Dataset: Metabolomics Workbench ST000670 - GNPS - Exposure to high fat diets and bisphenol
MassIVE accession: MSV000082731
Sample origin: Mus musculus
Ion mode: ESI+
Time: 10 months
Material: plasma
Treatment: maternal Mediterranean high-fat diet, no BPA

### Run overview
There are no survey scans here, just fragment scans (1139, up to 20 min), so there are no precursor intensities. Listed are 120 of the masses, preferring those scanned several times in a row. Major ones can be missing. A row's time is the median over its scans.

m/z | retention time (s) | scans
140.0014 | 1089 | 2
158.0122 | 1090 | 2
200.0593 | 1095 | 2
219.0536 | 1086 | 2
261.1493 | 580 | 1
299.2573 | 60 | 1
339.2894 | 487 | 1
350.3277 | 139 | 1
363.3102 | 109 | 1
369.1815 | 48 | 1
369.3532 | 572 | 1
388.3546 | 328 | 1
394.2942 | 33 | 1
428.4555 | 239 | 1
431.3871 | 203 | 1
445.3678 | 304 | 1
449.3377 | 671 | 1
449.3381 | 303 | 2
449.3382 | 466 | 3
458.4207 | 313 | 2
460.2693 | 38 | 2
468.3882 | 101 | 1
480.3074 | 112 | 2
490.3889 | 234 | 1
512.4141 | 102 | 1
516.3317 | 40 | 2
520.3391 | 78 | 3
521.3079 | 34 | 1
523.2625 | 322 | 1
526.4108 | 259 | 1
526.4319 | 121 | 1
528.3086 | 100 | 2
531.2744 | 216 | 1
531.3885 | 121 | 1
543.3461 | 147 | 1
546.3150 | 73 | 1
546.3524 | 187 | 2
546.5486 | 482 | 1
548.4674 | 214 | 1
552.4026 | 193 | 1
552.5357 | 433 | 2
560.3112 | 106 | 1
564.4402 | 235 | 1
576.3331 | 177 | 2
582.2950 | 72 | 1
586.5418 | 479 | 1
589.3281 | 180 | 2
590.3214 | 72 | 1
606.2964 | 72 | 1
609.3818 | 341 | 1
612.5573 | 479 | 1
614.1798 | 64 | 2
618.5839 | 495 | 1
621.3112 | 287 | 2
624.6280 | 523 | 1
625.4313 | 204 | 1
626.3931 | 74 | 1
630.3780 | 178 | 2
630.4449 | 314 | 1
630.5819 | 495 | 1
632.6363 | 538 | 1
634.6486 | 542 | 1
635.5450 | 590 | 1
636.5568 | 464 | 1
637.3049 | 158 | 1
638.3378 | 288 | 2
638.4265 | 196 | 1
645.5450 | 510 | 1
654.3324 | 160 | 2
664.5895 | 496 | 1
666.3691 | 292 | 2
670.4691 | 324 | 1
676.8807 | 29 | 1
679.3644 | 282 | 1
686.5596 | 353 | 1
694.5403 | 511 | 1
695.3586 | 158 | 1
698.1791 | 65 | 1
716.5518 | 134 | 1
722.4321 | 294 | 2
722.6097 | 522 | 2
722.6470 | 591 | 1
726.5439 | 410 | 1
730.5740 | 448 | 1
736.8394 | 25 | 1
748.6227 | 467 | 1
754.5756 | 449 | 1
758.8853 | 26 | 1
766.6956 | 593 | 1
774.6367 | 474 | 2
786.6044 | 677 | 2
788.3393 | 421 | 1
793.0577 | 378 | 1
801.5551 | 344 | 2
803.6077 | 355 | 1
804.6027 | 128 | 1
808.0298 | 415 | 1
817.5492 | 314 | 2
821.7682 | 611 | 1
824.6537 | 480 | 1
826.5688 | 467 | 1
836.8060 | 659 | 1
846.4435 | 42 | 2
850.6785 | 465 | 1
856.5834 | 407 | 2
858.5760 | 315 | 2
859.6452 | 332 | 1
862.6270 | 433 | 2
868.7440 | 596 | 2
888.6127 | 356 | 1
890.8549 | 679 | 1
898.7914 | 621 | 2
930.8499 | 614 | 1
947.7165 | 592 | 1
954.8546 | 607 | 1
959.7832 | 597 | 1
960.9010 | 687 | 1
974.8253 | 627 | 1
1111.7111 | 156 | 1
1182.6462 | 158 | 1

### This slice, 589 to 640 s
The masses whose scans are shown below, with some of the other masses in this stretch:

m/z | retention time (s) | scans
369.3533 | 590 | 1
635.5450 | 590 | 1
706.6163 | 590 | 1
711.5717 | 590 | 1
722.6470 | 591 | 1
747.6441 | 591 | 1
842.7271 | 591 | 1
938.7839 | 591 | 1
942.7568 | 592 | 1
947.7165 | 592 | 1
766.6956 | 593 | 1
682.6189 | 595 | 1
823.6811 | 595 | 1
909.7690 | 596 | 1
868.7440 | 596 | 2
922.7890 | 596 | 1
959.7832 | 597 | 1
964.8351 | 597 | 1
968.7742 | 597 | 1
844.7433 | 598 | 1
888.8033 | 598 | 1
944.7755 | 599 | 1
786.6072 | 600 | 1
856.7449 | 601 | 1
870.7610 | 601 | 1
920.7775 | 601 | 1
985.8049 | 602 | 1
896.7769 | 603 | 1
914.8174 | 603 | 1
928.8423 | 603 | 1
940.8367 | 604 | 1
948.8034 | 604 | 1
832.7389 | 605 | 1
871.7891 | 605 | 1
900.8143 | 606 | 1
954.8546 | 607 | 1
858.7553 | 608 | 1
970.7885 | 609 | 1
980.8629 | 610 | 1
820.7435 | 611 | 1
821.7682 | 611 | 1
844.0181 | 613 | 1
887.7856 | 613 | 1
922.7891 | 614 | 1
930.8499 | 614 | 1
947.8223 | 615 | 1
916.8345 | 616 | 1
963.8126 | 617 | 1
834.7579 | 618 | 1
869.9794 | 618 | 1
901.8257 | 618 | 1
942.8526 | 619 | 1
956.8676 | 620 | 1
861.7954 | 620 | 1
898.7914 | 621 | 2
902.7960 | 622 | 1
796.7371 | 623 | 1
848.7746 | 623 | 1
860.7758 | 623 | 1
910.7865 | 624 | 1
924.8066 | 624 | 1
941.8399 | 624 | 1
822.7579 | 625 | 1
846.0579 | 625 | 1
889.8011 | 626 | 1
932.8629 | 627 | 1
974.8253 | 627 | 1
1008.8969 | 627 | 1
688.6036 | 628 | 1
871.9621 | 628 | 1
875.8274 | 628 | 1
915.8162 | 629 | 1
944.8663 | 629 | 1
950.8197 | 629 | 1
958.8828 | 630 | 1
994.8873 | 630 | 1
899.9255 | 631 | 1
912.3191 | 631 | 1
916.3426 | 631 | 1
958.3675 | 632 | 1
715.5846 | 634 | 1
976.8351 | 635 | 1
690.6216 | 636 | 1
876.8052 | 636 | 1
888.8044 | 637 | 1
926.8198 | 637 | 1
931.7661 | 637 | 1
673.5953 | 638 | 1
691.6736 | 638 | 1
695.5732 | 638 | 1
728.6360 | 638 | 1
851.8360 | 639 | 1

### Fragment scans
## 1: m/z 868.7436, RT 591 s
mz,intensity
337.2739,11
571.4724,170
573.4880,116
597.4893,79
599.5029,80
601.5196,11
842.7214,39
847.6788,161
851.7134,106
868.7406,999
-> The ion is C55H98NO6+. Estimated probability 1.00.
Annotated peaks:
337.2739: C21H37O3+
571.4724: C37H63O4+
573.4880: C37H65O4+
597.4893: C39H65O4+
599.5029: C39H67O4+
601.5196: C39H69O4+
842.7214: C53H96NO6+ (loss of C2H2)
851.7134: C55H95O6+ (loss of NH3)
868.7406: C55H98NO6+ (precursor)

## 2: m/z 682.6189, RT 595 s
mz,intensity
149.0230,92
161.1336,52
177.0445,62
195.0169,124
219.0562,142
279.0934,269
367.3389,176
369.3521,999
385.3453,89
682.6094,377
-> Likely the lipid CE 18:2;O (C45H76O3, [M+NH4]+). A better scan would help confirm this. Estimated probability 0.86.
Annotated peaks:
149.0230: C8H5O3+
161.1336: C12H17+
367.3389: C27H43+
369.3521: C27H45+
385.3453: C27H45O+
682.6094: C45H80NO3+ (precursor)

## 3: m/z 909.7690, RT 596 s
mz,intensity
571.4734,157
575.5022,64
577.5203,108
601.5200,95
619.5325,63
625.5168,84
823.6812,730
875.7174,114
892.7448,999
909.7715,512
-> Tentative composition C57H101N2O6+. This ion alone may not settle the call. Estimated probability 0.89.
Annotated peaks:
619.5325: C39H71O5+
823.6812: C53H91O6+ (loss of C4H10N2)
875.7174: C56H95N2O5+
892.7448: C57H98NO6+ (loss of NH3)
909.7715: C57H101N2O6+ (precursor)

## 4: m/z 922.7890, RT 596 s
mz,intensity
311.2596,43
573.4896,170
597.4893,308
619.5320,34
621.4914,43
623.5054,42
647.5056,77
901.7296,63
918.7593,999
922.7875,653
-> The ion is C59H104NO6+.

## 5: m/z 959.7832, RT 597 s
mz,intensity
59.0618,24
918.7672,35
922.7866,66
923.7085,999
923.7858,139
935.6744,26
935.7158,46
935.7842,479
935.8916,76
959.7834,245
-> Tentative composition C61H103N2O6+. This ion alone may not settle the call. Some main peaks are unassigned, so the spectrum may be mixed.

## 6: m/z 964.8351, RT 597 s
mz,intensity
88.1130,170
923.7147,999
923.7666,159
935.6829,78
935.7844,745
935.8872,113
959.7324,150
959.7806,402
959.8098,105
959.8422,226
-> Tentative composition C62H110NO6+.

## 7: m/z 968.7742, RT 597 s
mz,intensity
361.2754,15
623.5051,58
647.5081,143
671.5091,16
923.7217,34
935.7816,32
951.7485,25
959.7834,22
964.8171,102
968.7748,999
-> The ion is C63H102NO6+. Estimated probability 1.00.
Annotated peaks:
361.2754: C23H37O3+
623.5051: C41H67O4+
647.5081: C43H67O4+
671.5091: C45H67O4+
923.7217: C61H95O6+ (loss of C2H7N)
951.7485: C63H99O6+ (loss of NH3)
968.7748: C63H102NO6+ (precursor)

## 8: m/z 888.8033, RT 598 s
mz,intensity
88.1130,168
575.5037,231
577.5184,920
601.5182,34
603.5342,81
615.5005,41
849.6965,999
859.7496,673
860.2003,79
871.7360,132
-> The ion is C56H106NO6+. A better scan would help confirm this.

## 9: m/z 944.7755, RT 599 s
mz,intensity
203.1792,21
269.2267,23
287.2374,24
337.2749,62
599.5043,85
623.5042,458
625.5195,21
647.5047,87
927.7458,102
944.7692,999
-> The ion is C59H103NNaO6+. This ion alone may not settle the call. Estimated probability 0.96.
Annotated peaks:
927.7458: C59H100NaO6+ (loss of NH3)
944.7692: C59H103NNaO6+ (precursor)

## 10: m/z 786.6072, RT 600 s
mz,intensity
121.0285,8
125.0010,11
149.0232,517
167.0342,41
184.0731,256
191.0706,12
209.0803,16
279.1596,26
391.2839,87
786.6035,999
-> Tentative composition C44H85NO8P+. Estimated probability 0.81.
Annotated peaks:
149.0232: C8H5O3+
167.0342: C8H7O4+
184.0731: C5H15NO4P+
279.1596: C16H23O4+
391.2839: C24H39O4+
786.6035: C44H85NO8P+ (precursor)

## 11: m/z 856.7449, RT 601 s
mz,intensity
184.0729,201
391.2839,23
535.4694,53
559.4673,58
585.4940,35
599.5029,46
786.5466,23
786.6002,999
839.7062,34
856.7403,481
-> Tentative composition C54H98NO6+. Some main peaks are unassigned, so the spectrum may be mixed.

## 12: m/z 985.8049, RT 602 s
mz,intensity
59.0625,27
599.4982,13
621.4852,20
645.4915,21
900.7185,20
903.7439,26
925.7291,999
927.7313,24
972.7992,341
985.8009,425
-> Tentative composition C63H105N2O6+. This ion alone may not settle the call. Estimated probability 0.72.
Annotated peaks:
925.7291: C61H97O6+ (loss of C2H8N2)
985.8009: C63H105N2O6+ (precursor)

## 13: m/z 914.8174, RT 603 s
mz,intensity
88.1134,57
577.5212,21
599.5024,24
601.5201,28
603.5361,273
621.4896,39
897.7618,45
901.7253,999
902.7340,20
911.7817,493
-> The ion is C58H108NO6+. Some main peaks are unassigned, so the spectrum may be mixed.

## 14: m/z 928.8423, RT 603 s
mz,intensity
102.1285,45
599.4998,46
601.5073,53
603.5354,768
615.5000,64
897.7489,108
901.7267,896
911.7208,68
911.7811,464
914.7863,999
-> Tentative composition C59H110NO6+. Some main peaks are unassigned, so the spectrum may be mixed.

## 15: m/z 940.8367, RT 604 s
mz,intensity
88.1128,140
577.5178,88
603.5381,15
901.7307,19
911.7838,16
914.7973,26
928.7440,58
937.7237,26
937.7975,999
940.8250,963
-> The ion is C60H110NO6+. A better scan would help confirm this.

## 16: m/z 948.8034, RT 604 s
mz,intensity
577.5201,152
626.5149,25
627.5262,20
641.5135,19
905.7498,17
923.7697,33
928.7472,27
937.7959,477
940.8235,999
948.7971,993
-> The ion is C61H106NO6+. A better scan would help confirm this. Some main peaks are unassigned, so the spectrum may be mixed.

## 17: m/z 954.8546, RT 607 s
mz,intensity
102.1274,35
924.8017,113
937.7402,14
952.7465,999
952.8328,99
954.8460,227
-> Tentative composition C61H112NO6+. Some main peaks are unassigned, so the spectrum may be mixed.

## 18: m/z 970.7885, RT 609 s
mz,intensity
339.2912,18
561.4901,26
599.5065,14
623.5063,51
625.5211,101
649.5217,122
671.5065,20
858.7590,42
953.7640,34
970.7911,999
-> The ion is C63H104NO6+. Estimated probability 0.99.
Annotated peaks:
339.2912: C21H39O3+
561.4901: C36H65O4+
599.5065: C39H67O4+
623.5063: C41H67O4+
625.5211: C41H69O4+
649.5217: C43H69O4+
671.5065: C45H67O4+
953.7640: C63H101O6+ (loss of NH3)
970.7911: C63H104NO6+ (precursor)

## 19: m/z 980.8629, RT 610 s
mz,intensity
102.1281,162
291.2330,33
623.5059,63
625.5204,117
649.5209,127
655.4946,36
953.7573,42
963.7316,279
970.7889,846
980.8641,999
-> The ion is C63H114NO6+. A better scan would help confirm this.

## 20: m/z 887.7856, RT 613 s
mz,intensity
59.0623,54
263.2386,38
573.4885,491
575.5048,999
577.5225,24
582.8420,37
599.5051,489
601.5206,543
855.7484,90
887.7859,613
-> Tentative composition C55H103N2O6+. This ion alone may not settle the call. Estimated probability 0.90.

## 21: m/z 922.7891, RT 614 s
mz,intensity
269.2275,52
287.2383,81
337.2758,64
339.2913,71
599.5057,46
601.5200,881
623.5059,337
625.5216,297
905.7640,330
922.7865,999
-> [M+NH4]+ of TG 56:7, C59H100O6 (rule-based lipid annotation).
Annotated peaks:
269.2275: C20H29+
287.2383: C20H31O+
337.2758: C21H37O3+
339.2913: C21H39O3+
599.5057: C39H67O4+
601.5200: C39H69O4+
623.5059: C41H67O4+
625.5216: C41H69O4+
905.7640: C59H101O6+ (loss of NH3)
922.7865: C59H104NO6+ (precursor)

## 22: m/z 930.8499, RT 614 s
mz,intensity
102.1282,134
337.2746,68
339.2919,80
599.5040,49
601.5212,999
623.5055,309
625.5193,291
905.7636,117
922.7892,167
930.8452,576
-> Tentative composition C59H112NO6+. Estimated probability 0.69.
Annotated peaks:
337.2746: C21H37O3+
339.2919: C21H39O3+
601.5212: C39H69O4+
930.8452: C59H112NO6+ (precursor)

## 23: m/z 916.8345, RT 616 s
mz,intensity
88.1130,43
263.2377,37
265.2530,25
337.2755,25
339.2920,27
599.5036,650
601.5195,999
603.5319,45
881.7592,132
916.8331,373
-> Tentative composition C58H110NO6+.
Annotated peaks:
601.5195: C39H69O4+
603.5319: C39H71O4+
916.8331: C58H110NO6+ (precursor)

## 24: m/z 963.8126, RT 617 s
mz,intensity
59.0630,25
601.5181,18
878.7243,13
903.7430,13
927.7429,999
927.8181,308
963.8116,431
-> Tentative composition C61H107N2O6+. This ion alone may not settle the call. Some main peaks are unassigned, so the spectrum may be mixed.

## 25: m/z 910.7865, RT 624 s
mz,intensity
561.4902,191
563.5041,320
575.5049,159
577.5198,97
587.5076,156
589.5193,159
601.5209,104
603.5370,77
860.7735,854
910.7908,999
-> The ion is C58H104NO6+. Estimated probability 0.97. Class: Glycerolipids.
Annotated peaks:
561.4902: C36H65O4+
563.5041: C36H67O4+
575.5049: C37H67O4+
577.5198: C37H69O4+
587.5076: C38H67O4+
589.5193: C38H69O4+
601.5209: C39H69O4+
603.5370: C39H71O4+
860.7735: C54H102NO6+ (loss of C4H2)
910.7908: C58H104NO6+ (precursor)

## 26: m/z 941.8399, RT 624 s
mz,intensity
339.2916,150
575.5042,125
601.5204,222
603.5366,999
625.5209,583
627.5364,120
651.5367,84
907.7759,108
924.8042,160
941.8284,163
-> Tentative composition C59H109N2O6+. This ion alone may not settle the call. Estimated probability 0.56.
Annotated peaks:
339.2916: C21H39O3+
651.5367: C38H71N2O6+
924.8042: C59H106NO6+ (loss of NH3)
941.8284: C59H109N2O6+ (precursor)

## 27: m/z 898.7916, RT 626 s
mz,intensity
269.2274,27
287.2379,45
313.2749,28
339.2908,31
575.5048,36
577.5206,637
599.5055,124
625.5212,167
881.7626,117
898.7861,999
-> triacylglycerol; TG 54:5; C57H100O6; [M+NH4]+.
Annotated peaks:
269.2274: C20H29+
287.2379: C20H31O+
313.2749: C19H37O3+
339.2908: C21H39O3+
575.5048: C37H67O4+
577.5206: C37H69O4+
599.5055: C39H67O4+
625.5212: C41H69O4+
881.7626: C57H101O6+ (loss of NH3)
898.7861: C57H104NO6+ (precursor)

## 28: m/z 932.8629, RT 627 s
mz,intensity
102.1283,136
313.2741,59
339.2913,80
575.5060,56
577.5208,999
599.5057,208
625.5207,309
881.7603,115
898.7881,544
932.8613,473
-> Likely formula C59H110O6 ([M+NH4]+, ion C59H114NO6+).

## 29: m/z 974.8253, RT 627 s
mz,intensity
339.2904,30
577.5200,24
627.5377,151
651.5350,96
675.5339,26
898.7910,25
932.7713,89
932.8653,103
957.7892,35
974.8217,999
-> The ion is C63H108NO6+. A better scan would help confirm this. Estimated probability 0.95.
Annotated peaks:
339.2904: C21H39O3+
577.5200: C37H69O4+
627.5377: C41H71O4+
651.5350: C43H71O4+
675.5339: C45H71O4+
898.7910: C57H104NO6+ (loss of C6H4)
932.7713: C60H102NO6+ (loss of C3H6)
957.7892: C63H105O6+ (loss of NH3)
974.8217: C63H108NO6+ (precursor)

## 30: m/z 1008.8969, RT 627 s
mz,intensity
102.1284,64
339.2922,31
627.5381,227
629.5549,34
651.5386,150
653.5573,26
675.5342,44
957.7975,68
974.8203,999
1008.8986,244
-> Tentative composition C65H118NO6+. Some main peaks are unassigned, so the spectrum may be mixed.

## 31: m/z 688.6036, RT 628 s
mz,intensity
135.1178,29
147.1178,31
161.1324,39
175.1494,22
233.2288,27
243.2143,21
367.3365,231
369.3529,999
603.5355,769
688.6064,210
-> The ion is C47H78NO2+. Estimated probability 1.00.
Annotated peaks:
367.3365: C27H43+
369.3529: C27H45+
688.6064: C47H78NO2+ (precursor)

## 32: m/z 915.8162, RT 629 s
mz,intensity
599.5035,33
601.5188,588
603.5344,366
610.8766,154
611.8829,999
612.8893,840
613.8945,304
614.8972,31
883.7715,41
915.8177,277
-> The ion is C57H107N2O6+. This ion alone may not settle the call. Some main peaks are unassigned, so the spectrum may be mixed.

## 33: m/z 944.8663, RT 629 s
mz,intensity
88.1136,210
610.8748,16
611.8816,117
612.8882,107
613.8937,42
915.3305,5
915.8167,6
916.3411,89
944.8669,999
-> The ion is C60H114NO6+. A better scan would help confirm this.

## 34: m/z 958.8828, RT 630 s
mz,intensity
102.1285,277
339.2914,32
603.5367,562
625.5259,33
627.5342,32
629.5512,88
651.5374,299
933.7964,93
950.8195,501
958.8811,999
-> The ion is C61H116NO6+. Estimated probability 0.92. Class: Glycerolipids.
Annotated peaks:
339.2914: C21H39O3+
603.5367: C39H71O4+
629.5512: C41H73O4+
958.8811: C61H116NO6+ (precursor)

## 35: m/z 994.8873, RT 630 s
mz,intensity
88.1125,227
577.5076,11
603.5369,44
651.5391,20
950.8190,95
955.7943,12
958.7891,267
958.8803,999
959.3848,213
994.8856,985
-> Tentative composition C64H116NO6+.

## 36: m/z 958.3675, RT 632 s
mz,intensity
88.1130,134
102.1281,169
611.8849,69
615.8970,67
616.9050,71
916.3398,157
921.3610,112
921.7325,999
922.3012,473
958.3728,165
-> Small ions: 102.1281 C6H16N+, 88.1130 C5H14N+. No formula scored well. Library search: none.

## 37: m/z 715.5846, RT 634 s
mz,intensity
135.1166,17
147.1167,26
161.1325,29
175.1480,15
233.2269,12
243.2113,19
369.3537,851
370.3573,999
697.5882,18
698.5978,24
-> Formula candidates: C45H79O6+, score 0.11; C40H79N2O8+, score 0.09. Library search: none.

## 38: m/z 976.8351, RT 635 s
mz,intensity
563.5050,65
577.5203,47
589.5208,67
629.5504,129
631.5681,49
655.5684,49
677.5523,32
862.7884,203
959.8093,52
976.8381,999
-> The ion is C63H110NO6+. Estimated probability 1.00.
Annotated peaks:
563.5050: C36H67O4+
577.5203: C37H69O4+
589.5208: C38H69O4+
629.5504: C41H73O4+
631.5681: C41H75O4+
655.5684: C43H75O4+
677.5523: C45H73O4+
959.8093: C63H107O6+ (loss of NH3)
976.8381: C63H110NO6+ (precursor)

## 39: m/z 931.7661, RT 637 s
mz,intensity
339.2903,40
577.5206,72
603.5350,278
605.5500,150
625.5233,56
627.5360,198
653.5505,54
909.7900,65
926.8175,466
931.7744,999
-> The ion is C59H104NaO6+. This ion alone may not settle the call. Estimated probability 0.95.

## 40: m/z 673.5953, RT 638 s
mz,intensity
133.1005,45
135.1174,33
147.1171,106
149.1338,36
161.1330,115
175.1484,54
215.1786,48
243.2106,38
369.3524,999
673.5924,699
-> Likely the lipid CE 20:4 (C47H76O2, [M+H]+). A better scan would help confirm this. Estimated probability 0.85.
Annotated peaks:
133.1005: C10H13+
147.1171: C11H15+
161.1330: C12H17+
175.1484: C13H19+
215.1786: C16H23+
369.3524: C27H45+
673.5924: C47H77O2+ (precursor)

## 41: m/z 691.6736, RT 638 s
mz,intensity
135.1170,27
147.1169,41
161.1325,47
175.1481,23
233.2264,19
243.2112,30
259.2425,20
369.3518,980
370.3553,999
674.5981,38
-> Formula candidates: C44H87N2O3+, score 0.15. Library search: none.

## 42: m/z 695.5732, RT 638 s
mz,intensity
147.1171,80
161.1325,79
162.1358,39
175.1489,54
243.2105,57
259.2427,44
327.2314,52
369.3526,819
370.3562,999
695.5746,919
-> Comes out with scan 40, and the two masses fit one molecule, C47H76O2, as [M+H]+ there and [M+Na]+ here. A weak lead: CE 20:4, C47H76O2, [M+Na]+. Estimated probability 0.65.
Annotated peaks:
147.1171: C11H15+
161.1325: C12H17+
175.1489: C13H19+
695.5746: C47H76NaO2+ (precursor)

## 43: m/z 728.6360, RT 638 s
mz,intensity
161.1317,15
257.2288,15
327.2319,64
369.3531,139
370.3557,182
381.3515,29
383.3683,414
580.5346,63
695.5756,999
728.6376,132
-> The ion is C50H82NO2+. Some main peaks are unassigned, so the spectrum may be mixed.

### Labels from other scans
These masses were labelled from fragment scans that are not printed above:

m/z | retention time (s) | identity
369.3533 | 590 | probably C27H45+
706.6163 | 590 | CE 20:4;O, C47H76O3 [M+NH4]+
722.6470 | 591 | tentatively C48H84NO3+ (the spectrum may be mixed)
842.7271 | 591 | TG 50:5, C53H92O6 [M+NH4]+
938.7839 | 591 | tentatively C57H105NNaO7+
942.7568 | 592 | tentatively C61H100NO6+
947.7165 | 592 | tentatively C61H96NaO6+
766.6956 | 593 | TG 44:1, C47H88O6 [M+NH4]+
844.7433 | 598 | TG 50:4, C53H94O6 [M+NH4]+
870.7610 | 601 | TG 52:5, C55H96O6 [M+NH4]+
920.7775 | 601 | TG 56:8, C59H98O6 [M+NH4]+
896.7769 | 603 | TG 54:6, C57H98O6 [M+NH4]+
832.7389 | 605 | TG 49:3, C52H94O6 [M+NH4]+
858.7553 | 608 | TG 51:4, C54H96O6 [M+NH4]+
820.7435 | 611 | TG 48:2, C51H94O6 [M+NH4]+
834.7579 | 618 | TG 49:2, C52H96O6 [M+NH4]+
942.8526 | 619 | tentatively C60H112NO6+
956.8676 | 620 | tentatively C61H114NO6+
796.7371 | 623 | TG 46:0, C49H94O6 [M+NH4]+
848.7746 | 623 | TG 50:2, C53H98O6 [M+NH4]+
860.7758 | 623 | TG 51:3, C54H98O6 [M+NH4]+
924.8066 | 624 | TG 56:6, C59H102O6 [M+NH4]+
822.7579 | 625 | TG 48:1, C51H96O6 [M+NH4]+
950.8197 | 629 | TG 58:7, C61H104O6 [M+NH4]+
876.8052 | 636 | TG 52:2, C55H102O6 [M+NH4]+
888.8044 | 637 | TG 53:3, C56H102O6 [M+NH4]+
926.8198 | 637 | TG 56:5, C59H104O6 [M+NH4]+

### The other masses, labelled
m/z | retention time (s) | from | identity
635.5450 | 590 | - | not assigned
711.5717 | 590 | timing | probably [M+Na]+ of the molecule that gives 706.6163 (CE 20:4;O)
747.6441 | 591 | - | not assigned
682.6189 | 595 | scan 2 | likely CE 18:2;O, C45H76O3 [M+NH4]+
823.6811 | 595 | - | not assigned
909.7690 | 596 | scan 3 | tentatively C57H101N2O6+
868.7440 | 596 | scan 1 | C55H98NO6+
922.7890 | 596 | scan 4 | probably C59H104NO6+
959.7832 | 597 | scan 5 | tentatively C61H103N2O6+ (the spectrum may be mixed)
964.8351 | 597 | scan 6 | tentatively C62H110NO6+
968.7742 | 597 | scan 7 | C63H102NO6+
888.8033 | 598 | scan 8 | probably C56H106NO6+
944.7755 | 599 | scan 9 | probably C59H103NNaO6+
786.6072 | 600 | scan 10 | tentatively C44H85NO8P+
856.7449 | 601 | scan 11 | tentatively C54H98NO6+ (the spectrum may be mixed)
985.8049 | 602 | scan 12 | tentatively C63H105N2O6+
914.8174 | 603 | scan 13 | probably C58H108NO6+ (the spectrum may be mixed)
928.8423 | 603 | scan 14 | tentatively C59H110NO6+ (the spectrum may be mixed)
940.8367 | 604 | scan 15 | probably C60H110NO6+
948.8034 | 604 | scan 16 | probably C61H106NO6+ (the spectrum may be mixed)
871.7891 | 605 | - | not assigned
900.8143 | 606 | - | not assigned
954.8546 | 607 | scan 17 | tentatively C61H112NO6+ (the spectrum may be mixed)
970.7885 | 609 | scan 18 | C63H104NO6+
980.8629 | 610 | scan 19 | probably C63H114NO6+
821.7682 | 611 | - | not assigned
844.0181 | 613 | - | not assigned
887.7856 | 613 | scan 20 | tentatively C55H103N2O6+
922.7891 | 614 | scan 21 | TG 56:7, C59H100O6 [M+NH4]+
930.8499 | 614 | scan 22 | tentatively C59H112NO6+
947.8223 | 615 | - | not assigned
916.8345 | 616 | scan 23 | tentatively C58H110NO6+
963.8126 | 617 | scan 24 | tentatively C61H107N2O6+ (the spectrum may be mixed)
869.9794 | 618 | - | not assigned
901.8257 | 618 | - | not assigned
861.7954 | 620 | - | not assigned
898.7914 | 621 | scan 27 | TG 54:5, C57H100O6 [M+NH4]+
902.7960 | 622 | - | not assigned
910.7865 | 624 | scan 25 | C58H104NO6+
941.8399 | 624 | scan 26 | tentatively C59H109N2O6+
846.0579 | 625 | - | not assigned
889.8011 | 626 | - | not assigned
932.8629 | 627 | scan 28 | probably C59H110O6 [M+NH4]+
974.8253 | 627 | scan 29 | probably C63H108NO6+
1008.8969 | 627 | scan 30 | tentatively C65H118NO6+ (the spectrum may be mixed)
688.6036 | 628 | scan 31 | C47H78NO2+
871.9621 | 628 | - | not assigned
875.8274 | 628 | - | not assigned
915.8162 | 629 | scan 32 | probably C57H107N2O6+ (the spectrum may be mixed)
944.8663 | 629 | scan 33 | probably C60H114NO6+
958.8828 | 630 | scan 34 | C61H116NO6+
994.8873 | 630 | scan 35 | tentatively C64H116NO6+
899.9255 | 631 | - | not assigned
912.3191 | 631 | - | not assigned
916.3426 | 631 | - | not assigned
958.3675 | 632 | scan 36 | not assigned
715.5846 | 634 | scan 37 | not assigned
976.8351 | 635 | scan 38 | C63H110NO6+
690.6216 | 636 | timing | probably [M+NH4]+ of the molecule that gives 673.5953 (likely CE 20:4)
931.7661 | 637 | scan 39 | probably C59H104NaO6+
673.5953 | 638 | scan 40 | likely CE 20:4, C47H76O2 [M+H]+
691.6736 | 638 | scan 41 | not assigned
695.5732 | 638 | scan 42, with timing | probably [M+Na]+ of the molecule that gives 673.5953 (likely CE 20:4)
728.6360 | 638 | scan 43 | probably C50H82NO2+ (the spectrum may be mixed)
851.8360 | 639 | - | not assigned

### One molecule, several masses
- At 590 s, 2 masses probably come from one molecule, CE 20:4;O (C47H76O3): 706.6163 [M+NH4]+ and 711.5717 [M+Na]+.
- At 638 s, 3 masses probably come from one molecule, likely CE 20:4 (C47H76O2): 673.5953 [M+H]+, 695.5732 [M+Na]+ and 690.6216 [M+NH4]+.